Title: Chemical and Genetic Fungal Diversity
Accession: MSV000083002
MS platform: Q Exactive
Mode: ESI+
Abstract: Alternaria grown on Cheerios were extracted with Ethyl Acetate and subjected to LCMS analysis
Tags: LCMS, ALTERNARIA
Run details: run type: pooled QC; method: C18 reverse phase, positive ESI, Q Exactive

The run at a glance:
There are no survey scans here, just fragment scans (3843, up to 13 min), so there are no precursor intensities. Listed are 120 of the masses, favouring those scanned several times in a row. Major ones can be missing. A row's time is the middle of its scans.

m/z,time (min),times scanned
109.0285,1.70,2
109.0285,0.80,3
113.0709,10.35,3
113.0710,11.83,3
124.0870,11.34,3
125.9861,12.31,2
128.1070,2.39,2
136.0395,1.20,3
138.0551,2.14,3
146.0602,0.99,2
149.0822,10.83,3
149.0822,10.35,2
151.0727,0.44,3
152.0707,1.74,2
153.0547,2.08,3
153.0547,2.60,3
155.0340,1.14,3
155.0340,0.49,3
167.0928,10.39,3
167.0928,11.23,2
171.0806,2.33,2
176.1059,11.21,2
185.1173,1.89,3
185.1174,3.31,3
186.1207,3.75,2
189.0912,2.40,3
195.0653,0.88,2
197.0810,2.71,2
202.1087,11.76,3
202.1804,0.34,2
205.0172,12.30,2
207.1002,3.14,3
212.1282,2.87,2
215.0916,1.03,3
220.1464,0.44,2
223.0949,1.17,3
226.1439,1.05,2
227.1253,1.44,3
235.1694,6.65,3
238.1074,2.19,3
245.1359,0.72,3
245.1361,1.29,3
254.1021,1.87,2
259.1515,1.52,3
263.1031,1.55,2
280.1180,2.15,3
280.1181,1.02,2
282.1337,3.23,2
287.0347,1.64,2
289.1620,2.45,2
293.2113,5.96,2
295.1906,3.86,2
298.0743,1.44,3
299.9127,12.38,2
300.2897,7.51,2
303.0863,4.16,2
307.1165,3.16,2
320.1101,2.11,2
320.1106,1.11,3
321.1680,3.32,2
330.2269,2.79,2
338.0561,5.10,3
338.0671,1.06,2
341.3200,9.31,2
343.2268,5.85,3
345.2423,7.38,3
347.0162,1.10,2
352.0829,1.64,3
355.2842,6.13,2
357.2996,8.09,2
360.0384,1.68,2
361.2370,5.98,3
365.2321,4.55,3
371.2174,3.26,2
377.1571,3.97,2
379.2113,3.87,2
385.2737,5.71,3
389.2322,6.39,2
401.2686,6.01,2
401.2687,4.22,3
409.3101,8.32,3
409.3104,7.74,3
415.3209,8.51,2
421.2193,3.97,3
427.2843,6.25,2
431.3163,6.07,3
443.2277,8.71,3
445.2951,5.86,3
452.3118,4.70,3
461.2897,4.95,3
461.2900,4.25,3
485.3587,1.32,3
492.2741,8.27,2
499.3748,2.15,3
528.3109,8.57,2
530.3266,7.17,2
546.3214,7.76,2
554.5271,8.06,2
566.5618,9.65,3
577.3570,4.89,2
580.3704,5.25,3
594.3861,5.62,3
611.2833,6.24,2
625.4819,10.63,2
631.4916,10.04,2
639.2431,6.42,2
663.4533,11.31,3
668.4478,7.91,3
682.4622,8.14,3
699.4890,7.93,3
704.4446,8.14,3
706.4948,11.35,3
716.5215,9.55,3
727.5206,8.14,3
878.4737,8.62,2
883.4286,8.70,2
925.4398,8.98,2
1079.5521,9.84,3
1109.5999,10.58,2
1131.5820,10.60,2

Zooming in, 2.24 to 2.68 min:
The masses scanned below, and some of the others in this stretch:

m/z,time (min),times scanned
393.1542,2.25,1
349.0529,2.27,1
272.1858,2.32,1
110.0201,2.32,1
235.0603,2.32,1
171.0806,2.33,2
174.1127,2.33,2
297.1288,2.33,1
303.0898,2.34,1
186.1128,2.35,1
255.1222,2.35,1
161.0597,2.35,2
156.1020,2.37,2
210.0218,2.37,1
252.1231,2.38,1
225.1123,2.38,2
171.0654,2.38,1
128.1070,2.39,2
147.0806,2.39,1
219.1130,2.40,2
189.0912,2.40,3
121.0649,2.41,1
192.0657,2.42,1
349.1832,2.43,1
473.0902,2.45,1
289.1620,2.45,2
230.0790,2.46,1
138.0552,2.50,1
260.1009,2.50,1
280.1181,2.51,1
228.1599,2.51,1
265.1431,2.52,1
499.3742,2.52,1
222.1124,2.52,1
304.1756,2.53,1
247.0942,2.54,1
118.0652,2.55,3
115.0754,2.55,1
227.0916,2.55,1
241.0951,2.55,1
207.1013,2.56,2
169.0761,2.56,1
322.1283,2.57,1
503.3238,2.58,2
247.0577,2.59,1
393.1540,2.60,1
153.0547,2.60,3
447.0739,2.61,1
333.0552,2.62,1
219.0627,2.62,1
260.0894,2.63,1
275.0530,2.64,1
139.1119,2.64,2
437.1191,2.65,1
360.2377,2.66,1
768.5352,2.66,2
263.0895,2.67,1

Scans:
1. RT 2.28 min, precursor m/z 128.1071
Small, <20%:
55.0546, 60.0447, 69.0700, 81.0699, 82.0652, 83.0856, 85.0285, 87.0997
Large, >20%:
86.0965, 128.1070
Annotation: Composition C7H14NO+; not identified further. Estimated probability 1.00.
Peaks:
- 128.1070: precursor
- 86.0965: C5H12N+
- 83.0856: C6H11+
- 69.0700: C5H9+
- 60.0447: C2H6NO+
- 55.0546: C4H7+
Ranked candidates:
- 3-Amino-5-methylhexanoic acid, CC(C)CC(N)CC(=O)O as [M+H-H2O]+ (24%)
- 4-butylazetidin-2-one, CCCCC1CC(=O)N1 as [M+H]+ (5%)
- 3-Amino-4-methylhexanoic acid, CCC(C)C(N)CC(=O)O as [M+H-H2O]+ (4%)
- 4-(2-methylpropyl)azetidin-2-one, CC(C)CC1CC(=O)N1 as [M+H]+ (3%)
- something else (64%)

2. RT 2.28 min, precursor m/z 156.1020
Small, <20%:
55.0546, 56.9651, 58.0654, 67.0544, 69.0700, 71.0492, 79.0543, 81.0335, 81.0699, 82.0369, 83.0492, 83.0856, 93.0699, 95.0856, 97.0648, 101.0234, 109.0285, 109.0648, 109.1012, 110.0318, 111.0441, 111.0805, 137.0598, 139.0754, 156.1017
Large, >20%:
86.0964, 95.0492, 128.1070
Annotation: Composition C8H14NO2+; not identified further. Estimated probability 1.00.
Peaks:
- 156.1017: precursor
- 139.0754: C8H11O2+
- 111.0805: C7H11O+
- 111.0441: C6H7O2+
- 109.0648: C7H9O+
- 97.0648: C6H9O+
- 95.0856: C7H11+
- 95.0492: C6H7O+
- 93.0699: C7H9+
- 83.0856: C6H11+
- 83.0492: C5H7O+
- 81.0699: C6H9+
- 81.0335: C5H5O+
- 79.0543: C6H7+
- 69.0700: C5H9+
- 67.0544: C5H7+
- 55.0546: C4H7+

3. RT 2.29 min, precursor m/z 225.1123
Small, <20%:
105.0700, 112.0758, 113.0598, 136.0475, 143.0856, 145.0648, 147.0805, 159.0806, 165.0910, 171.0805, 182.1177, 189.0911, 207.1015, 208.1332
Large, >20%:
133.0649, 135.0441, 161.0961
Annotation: Composition C12H17O4+; not identified further. Estimated probability 1.00.
Peaks:
- 207.1015: C12H15O3+
- 189.0911: C12H13O2+
- 171.0805: C12H11O+
- 161.0961: C11H13O+
- 147.0805: C10H11O+
- 145.0648: C10H9O+
- 143.0856: C11H11+
- 135.0441: C8H7O2+
- 133.0649: C9H9O+

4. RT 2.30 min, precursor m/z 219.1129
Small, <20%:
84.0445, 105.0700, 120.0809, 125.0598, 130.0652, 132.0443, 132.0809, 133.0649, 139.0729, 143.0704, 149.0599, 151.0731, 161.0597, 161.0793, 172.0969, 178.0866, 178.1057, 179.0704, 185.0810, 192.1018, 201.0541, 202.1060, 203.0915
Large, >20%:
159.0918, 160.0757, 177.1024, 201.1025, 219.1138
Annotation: Ion C12H15N2O2+, likely [M+H]+ of C12H14N2O2; structure open. Estimated probability 0.83. Likely class: Indoles and derivatives.
Peaks:
- 219.1138: precursor
- 201.1025: C12H13N2O+
- 177.1024: C10H13N2O+
- 161.0597: C10H9O2+
- 160.0757: C10H10NO+
- 159.0918: C10H11N2+
- 133.0649: C9H9O+
- 132.0809: C9H10N+
- 120.0809: C8H10N+
- 105.0700: C8H9+
- 84.0445: C4H6NO+

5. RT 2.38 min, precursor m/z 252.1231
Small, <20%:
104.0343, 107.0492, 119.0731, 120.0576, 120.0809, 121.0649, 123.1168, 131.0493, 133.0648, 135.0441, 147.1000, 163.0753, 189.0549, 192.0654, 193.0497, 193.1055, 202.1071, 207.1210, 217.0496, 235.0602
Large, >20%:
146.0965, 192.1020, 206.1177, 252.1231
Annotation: Ion C13H18NO4+, likely [M+H]+ of C13H17NO4; structure open. Estimated probability 1.00. Likely class: Carboxylic acids and derivatives.
Peaks:
- 252.1231: precursor
- 206.1177: C12H16NO2+
- 193.0497: C10H9O4+
- 192.1020: C11H14NO2+
- 146.0965: C10H12N+
- 121.0649: C8H9O+
- 120.0809: C8H10N+

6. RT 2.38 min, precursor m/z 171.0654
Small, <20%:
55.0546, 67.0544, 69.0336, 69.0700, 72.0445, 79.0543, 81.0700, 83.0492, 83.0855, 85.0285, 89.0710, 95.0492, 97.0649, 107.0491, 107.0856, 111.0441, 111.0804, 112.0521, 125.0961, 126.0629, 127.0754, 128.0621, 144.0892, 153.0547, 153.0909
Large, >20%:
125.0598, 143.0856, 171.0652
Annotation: Ion C8H11O4+, likely [M+H]+ of C8H10O4; structure open. Estimated probability 0.93.
Peaks:
- 171.0652: precursor
- 153.0547: C8H9O3+
- 127.0754: C7H11O2+
- 125.0598: C7H9O2+
- 111.0441: C6H7O2+
- 107.0491: C7H7O+
- 97.0649: C6H9O+
- 95.0492: C6H7O+
- 85.0285: C4H5O2+
- 83.0855: C6H11+
- 83.0492: C5H7O+
- 79.0543: C6H7+
- 69.0336: C4H5O+
- 67.0544: C5H7+
Ranked candidates for C8H10O4 [M+H]+:
- Penicillic acid, C=C(C)C(=O)C(=CC(=O)O)OC (14%)
- 5-hydroxy-4-methoxy-5-prop-1-en-2-ylfuran-2-one, C=C(C)C1(O)OC(=O)C=C1OC (6%)
- something else (80%)

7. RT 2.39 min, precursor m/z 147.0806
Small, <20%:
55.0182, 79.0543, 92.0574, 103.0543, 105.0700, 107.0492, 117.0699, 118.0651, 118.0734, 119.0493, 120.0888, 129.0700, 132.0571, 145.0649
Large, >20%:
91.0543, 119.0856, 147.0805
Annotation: Composition C10H11O+; not identified further. Estimated probability 1.00.
Peaks:
- 147.0805: precursor
- 132.0571: C9H8O+•
- 129.0700: C10H9+
- 119.0856: C9H11+
- 119.0493: C8H7O+
- 117.0699: C9H9+
- 107.0492: C7H7O+
- 105.0700: C8H9+
- 103.0543: C8H7+
- 91.0543: C7H7+
- 79.0543: C6H7+
- 55.0182: C3H3O+

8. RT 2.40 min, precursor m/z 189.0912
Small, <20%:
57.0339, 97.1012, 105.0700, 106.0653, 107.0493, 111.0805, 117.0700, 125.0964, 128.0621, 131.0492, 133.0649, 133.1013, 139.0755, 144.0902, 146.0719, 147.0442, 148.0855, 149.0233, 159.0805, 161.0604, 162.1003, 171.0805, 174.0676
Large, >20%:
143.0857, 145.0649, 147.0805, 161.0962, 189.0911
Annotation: Composition C12H13O2+; not identified further. Estimated probability 1.00.
Peaks:
- 189.0911: precursor
- 174.0676: C11H10O2+•
- 171.0805: C12H11O+
- 161.0962: C11H13O+
- 161.0604: C10H9O2+
- 159.0805: C11H11O+
- 147.0805: C10H11O+
- 147.0442: C9H7O2+
- 145.0649: C10H9O+
- 143.0857: C11H11+
- 139.0755: C8H11O2+
- 133.1013: C10H13+
- 133.0649: C9H9O+
- 131.0492: C9H7O+
- 128.0621: C10H8+•
- 117.0700: C9H9+
- 107.0493: C7H7O+
- 105.0700: C8H9+
- 57.0339: C3H5O+

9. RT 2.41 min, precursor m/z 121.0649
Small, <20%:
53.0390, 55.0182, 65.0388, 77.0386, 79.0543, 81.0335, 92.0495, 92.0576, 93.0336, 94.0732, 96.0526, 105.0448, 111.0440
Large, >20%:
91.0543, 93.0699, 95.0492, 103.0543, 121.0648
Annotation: Composition C8H9O+; not identified further. Estimated probability 1.00. Likely class: Benzene and substituted derivatives.
Peaks:
- 121.0648: precursor
- 103.0543: C8H7+
- 95.0492: C6H7O+
- 93.0699: C7H9+
- 93.0336: C6H5O+
- 91.0543: C7H7+
- 79.0543: C6H7+
- 65.0388: C5H5+
- 55.0182: C3H3O+
- 53.0390: C4H5+

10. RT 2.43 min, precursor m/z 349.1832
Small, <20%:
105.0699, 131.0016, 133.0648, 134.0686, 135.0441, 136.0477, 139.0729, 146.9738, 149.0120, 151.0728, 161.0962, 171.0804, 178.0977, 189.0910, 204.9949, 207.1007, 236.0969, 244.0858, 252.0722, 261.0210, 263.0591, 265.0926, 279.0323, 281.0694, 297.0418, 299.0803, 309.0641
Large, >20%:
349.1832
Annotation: C14H30O8, seen as [M+Na]+; assigned to heptaethylene glycol, OCCOCCOCCOCCOCCOCCOCCO. Estimated probability 0.91. Likely class: Organooxygen compounds. This ion alone may not settle the call.
Peaks:
- 349.1832: precursor
- 207.1007: C12H15O3+
- 189.0910: C12H13O2+
- 171.0804: C12H11O+
- 161.0962: C11H13O+
- 139.0729: C6H12NaO2+
- 135.0441: C8H7O2+
- 133.0648: C9H9O+
- 105.0699: C8H9+

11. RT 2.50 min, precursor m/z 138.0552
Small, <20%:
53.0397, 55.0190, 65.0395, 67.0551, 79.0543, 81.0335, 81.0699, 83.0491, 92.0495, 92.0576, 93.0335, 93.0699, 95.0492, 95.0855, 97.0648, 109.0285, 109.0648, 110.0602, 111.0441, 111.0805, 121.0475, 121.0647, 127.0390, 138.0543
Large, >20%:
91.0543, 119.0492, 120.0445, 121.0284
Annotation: Composition C7H8NO2+; not identified further. Estimated probability 1.00.
Peaks:
- 138.0543: precursor
- 121.0284: C7H5O2+
- 120.0445: C7H6NO+
- 111.0441: C6H7O2+
- 109.0285: C6H5O2+
- 95.0492: C6H7O+
- 79.0543: C6H7+
- 67.0551: C5H7+

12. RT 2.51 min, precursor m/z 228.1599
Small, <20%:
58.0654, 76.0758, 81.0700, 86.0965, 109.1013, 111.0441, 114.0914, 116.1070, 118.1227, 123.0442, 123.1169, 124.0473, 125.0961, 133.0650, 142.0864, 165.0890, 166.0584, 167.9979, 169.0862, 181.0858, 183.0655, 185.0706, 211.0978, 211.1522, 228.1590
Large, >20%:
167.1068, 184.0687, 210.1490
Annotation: Composition C12H22NO3+; not identified further. Estimated probability 0.93.
Peaks:
- 228.1590: precursor
- 210.1490: C12H20NO2+
- 169.0862: C9H13O3+
- 167.1068: C10H15O2+
- 142.0864: C7H12NO2+
- 133.0650: C9H9O+
- 125.0961: C8H13O+
- 123.1169: C9H15+
- 118.1227: C6H16NO+
- 116.1070: C6H14NO+
- 114.0914: C6H12NO+
- 111.0441: C6H7O2+
- 86.0965: C5H12N+
- 81.0700: C6H9+
- 76.0758: C3H10NO+
- 58.0654: C3H8N+

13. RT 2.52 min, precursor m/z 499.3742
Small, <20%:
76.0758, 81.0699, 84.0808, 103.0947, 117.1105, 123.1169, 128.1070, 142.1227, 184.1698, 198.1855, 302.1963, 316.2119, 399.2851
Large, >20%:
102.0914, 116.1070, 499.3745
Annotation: Ion C27H51N2O6+, likely [M+H]+ of C27H50N2O6; structure open. Estimated probability 0.97.
Peaks:
- 499.3745: precursor
- 302.1963: C15H28NO5+
- 198.1855: C12H24NO+
- 184.1698: C11H22NO+
- 142.1227: C8H16NO+
- 123.1169: C9H15+
- 116.1070: C6H14NO+
- 102.0914: C5H12NO+
- 84.0808: C5H10N+

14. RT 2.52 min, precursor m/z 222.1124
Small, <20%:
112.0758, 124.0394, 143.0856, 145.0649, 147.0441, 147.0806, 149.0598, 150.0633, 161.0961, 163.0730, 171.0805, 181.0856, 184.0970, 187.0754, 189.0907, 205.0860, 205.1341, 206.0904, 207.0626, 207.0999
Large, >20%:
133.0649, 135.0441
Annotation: Composition C12H16NO3+; not identified further. Estimated probability 0.99.
Peaks:
- 205.0860: C12H13O3+
- 161.0961: C11H13O+
- 149.0598: C9H9O2+
- 147.0806: C10H11O+
- 145.0649: C10H9O+
- 135.0441: C8H7O2+
- 133.0649: C9H9O+
- 124.0394: C6H6NO2+

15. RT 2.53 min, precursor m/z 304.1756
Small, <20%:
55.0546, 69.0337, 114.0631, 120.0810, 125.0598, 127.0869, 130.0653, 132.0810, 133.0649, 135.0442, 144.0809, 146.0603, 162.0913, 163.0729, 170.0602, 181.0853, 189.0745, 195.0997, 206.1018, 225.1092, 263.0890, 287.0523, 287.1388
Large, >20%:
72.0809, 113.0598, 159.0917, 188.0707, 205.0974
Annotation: Composition C14H26NO6+; not identified further. Estimated probability 0.91.
Peaks:
- 188.0707: C11H10NO2+
- 162.0913: C10H12NO+
- 135.0442: C8H7O2+
- 133.0649: C9H9O+
- 113.0598: C6H9O2+
- 55.0546: C4H7+

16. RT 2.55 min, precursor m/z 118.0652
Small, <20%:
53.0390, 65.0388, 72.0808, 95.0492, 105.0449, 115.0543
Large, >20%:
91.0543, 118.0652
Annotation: Composition C8H8N+; not identified further. Estimated probability 1.00.
Peaks:
- 118.0652: precursor
- 91.0543: C7H7+
- 53.0390: C4H5+

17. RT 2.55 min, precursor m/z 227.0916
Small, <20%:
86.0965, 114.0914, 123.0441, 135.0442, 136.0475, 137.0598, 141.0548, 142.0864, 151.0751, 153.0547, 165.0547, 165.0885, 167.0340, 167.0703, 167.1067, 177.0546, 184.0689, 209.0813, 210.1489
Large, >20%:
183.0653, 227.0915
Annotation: Ion C11H15O5+, likely [M+H]+ of C11H14O5; structure open. Estimated probability 0.92.
Peaks:
- 227.0915: precursor
- 183.0653: C9H11O4+
- 167.0703: C9H11O3+
- 167.0340: C8H7O4+
- 165.0547: C9H9O3+
- 151.0751: C9H11O2+
- 141.0548: C7H9O3+
- 123.0441: C7H7O2+
Ranked candidates for C11H14O5 [M+H]+:
- pyrenocine B, COc1cc(=O)oc(C)c1C(=O)CC(C)O (11%)
- Sarracenin, COC(=O)C1=COC2OC3CC1C2C(C)O3 (7%)
- Isochlamydosporol, COc1cc(=O)oc2c1C(O)OC(C)C2C (4%)
- pyrenocine S, COc1cc(=O)oc2c1COC(C)C2(C)O (3%)
- something else (75%)

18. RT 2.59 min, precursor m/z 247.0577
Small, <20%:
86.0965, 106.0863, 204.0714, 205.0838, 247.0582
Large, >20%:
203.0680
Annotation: Tentative composition C11H12NaO5+. Estimated probability 0.66.
Peaks:
- 247.0582: precursor
- 203.0680: C10H12NaO3+

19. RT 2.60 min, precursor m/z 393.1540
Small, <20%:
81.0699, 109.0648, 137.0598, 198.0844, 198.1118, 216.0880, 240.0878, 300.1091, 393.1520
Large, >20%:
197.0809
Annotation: Tentative composition C20H25O8+. This scan alone may not settle the call. Estimated probability 0.84.
Peaks:
- 393.1520: precursor
- 197.0809: C10H13O4+
- 137.0598: C8H9O2+

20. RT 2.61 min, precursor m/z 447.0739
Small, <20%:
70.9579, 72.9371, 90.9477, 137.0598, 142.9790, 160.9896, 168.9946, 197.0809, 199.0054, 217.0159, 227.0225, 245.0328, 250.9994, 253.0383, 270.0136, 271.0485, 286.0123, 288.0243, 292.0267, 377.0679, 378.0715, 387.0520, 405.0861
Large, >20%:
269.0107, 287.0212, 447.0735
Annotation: Formula candidates: C16H20ClN4O7S+, score 0.10.

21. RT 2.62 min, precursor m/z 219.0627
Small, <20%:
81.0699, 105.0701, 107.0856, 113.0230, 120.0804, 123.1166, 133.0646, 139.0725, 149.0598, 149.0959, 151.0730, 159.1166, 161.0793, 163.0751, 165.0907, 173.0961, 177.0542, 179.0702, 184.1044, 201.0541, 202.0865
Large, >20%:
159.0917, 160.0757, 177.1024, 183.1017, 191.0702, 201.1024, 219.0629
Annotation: Tentative composition C10H12NaO4+. Some main peaks are unassigned, so the spectrum may be mixed.

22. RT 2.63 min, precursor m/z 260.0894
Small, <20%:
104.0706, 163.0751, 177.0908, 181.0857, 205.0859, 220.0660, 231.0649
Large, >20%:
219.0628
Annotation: Tentative composition C12H15NNaO4+. This scan alone may not settle the call. Estimated probability 0.85.
Peaks:
- 219.0628: C10H12NaO4+
Ranked candidates for C12H15NO4 [M+Na]+:
- Ethopabate, CCOc1cc(NC(C)=O)ccc1C(=O)OC (18%)
- something else (82%)

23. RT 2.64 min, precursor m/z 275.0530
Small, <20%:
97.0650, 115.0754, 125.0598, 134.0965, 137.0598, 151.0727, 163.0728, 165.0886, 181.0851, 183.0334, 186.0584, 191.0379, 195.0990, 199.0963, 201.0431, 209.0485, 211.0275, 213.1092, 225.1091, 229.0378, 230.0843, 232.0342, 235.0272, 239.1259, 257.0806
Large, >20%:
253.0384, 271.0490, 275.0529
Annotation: Tentative composition C12H12NaO6+. This scan alone may not settle the call.

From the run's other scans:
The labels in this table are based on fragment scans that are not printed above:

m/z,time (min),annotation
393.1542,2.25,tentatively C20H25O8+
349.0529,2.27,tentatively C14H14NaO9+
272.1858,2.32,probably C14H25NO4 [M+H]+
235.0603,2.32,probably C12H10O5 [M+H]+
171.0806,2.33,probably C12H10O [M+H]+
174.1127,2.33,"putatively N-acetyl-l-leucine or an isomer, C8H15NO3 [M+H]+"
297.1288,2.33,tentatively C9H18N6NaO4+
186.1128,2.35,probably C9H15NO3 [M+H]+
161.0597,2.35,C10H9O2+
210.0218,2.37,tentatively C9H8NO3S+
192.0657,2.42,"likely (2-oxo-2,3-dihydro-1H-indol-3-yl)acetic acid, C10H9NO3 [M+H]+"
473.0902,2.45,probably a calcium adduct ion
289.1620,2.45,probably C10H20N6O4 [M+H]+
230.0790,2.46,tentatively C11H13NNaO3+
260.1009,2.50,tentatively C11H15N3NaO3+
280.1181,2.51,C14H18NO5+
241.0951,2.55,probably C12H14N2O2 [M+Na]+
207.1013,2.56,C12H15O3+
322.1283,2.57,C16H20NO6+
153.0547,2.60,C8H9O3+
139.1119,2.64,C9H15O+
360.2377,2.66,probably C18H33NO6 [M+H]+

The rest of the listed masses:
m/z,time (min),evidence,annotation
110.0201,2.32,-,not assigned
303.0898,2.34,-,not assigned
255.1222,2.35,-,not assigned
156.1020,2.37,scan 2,C8H14NO2+
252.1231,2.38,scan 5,probably C13H17NO4 [M+H]+
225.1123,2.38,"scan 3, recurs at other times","C12H17O4+ (perhaps background, or a peak's tail)"
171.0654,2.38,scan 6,probably C8H10O4 [M+H]+
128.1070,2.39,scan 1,C7H14NO+
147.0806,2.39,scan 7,C10H11O+
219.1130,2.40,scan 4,probably C12H14N2O2 [M+H]+
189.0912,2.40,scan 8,C12H13O2+
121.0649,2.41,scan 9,C8H9O+
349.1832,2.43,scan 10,"likely heptaethylene glycol, C14H30O8 [M+Na]+, usually a lab contaminant"
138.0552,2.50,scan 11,C7H8NO2+
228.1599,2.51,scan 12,C12H22NO3+
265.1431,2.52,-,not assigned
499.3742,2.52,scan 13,probably C27H50N2O6 [M+H]+
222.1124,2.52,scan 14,C12H16NO3+
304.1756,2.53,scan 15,C14H26NO6+
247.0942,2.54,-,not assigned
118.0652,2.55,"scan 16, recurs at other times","C8H8N+ (perhaps background, or a peak's tail)"
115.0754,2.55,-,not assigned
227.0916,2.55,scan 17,probably C11H14O5 [M+H]+
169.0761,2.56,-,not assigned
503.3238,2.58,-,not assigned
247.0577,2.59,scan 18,tentatively C11H12NaO5+
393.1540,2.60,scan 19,tentatively C20H25O8+
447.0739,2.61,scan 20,not assigned
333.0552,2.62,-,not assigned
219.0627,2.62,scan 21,tentatively C10H12NaO4+ (the spectrum may be mixed)
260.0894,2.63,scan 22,tentatively C12H15NNaO4+
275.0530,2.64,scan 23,tentatively C12H12NaO6+
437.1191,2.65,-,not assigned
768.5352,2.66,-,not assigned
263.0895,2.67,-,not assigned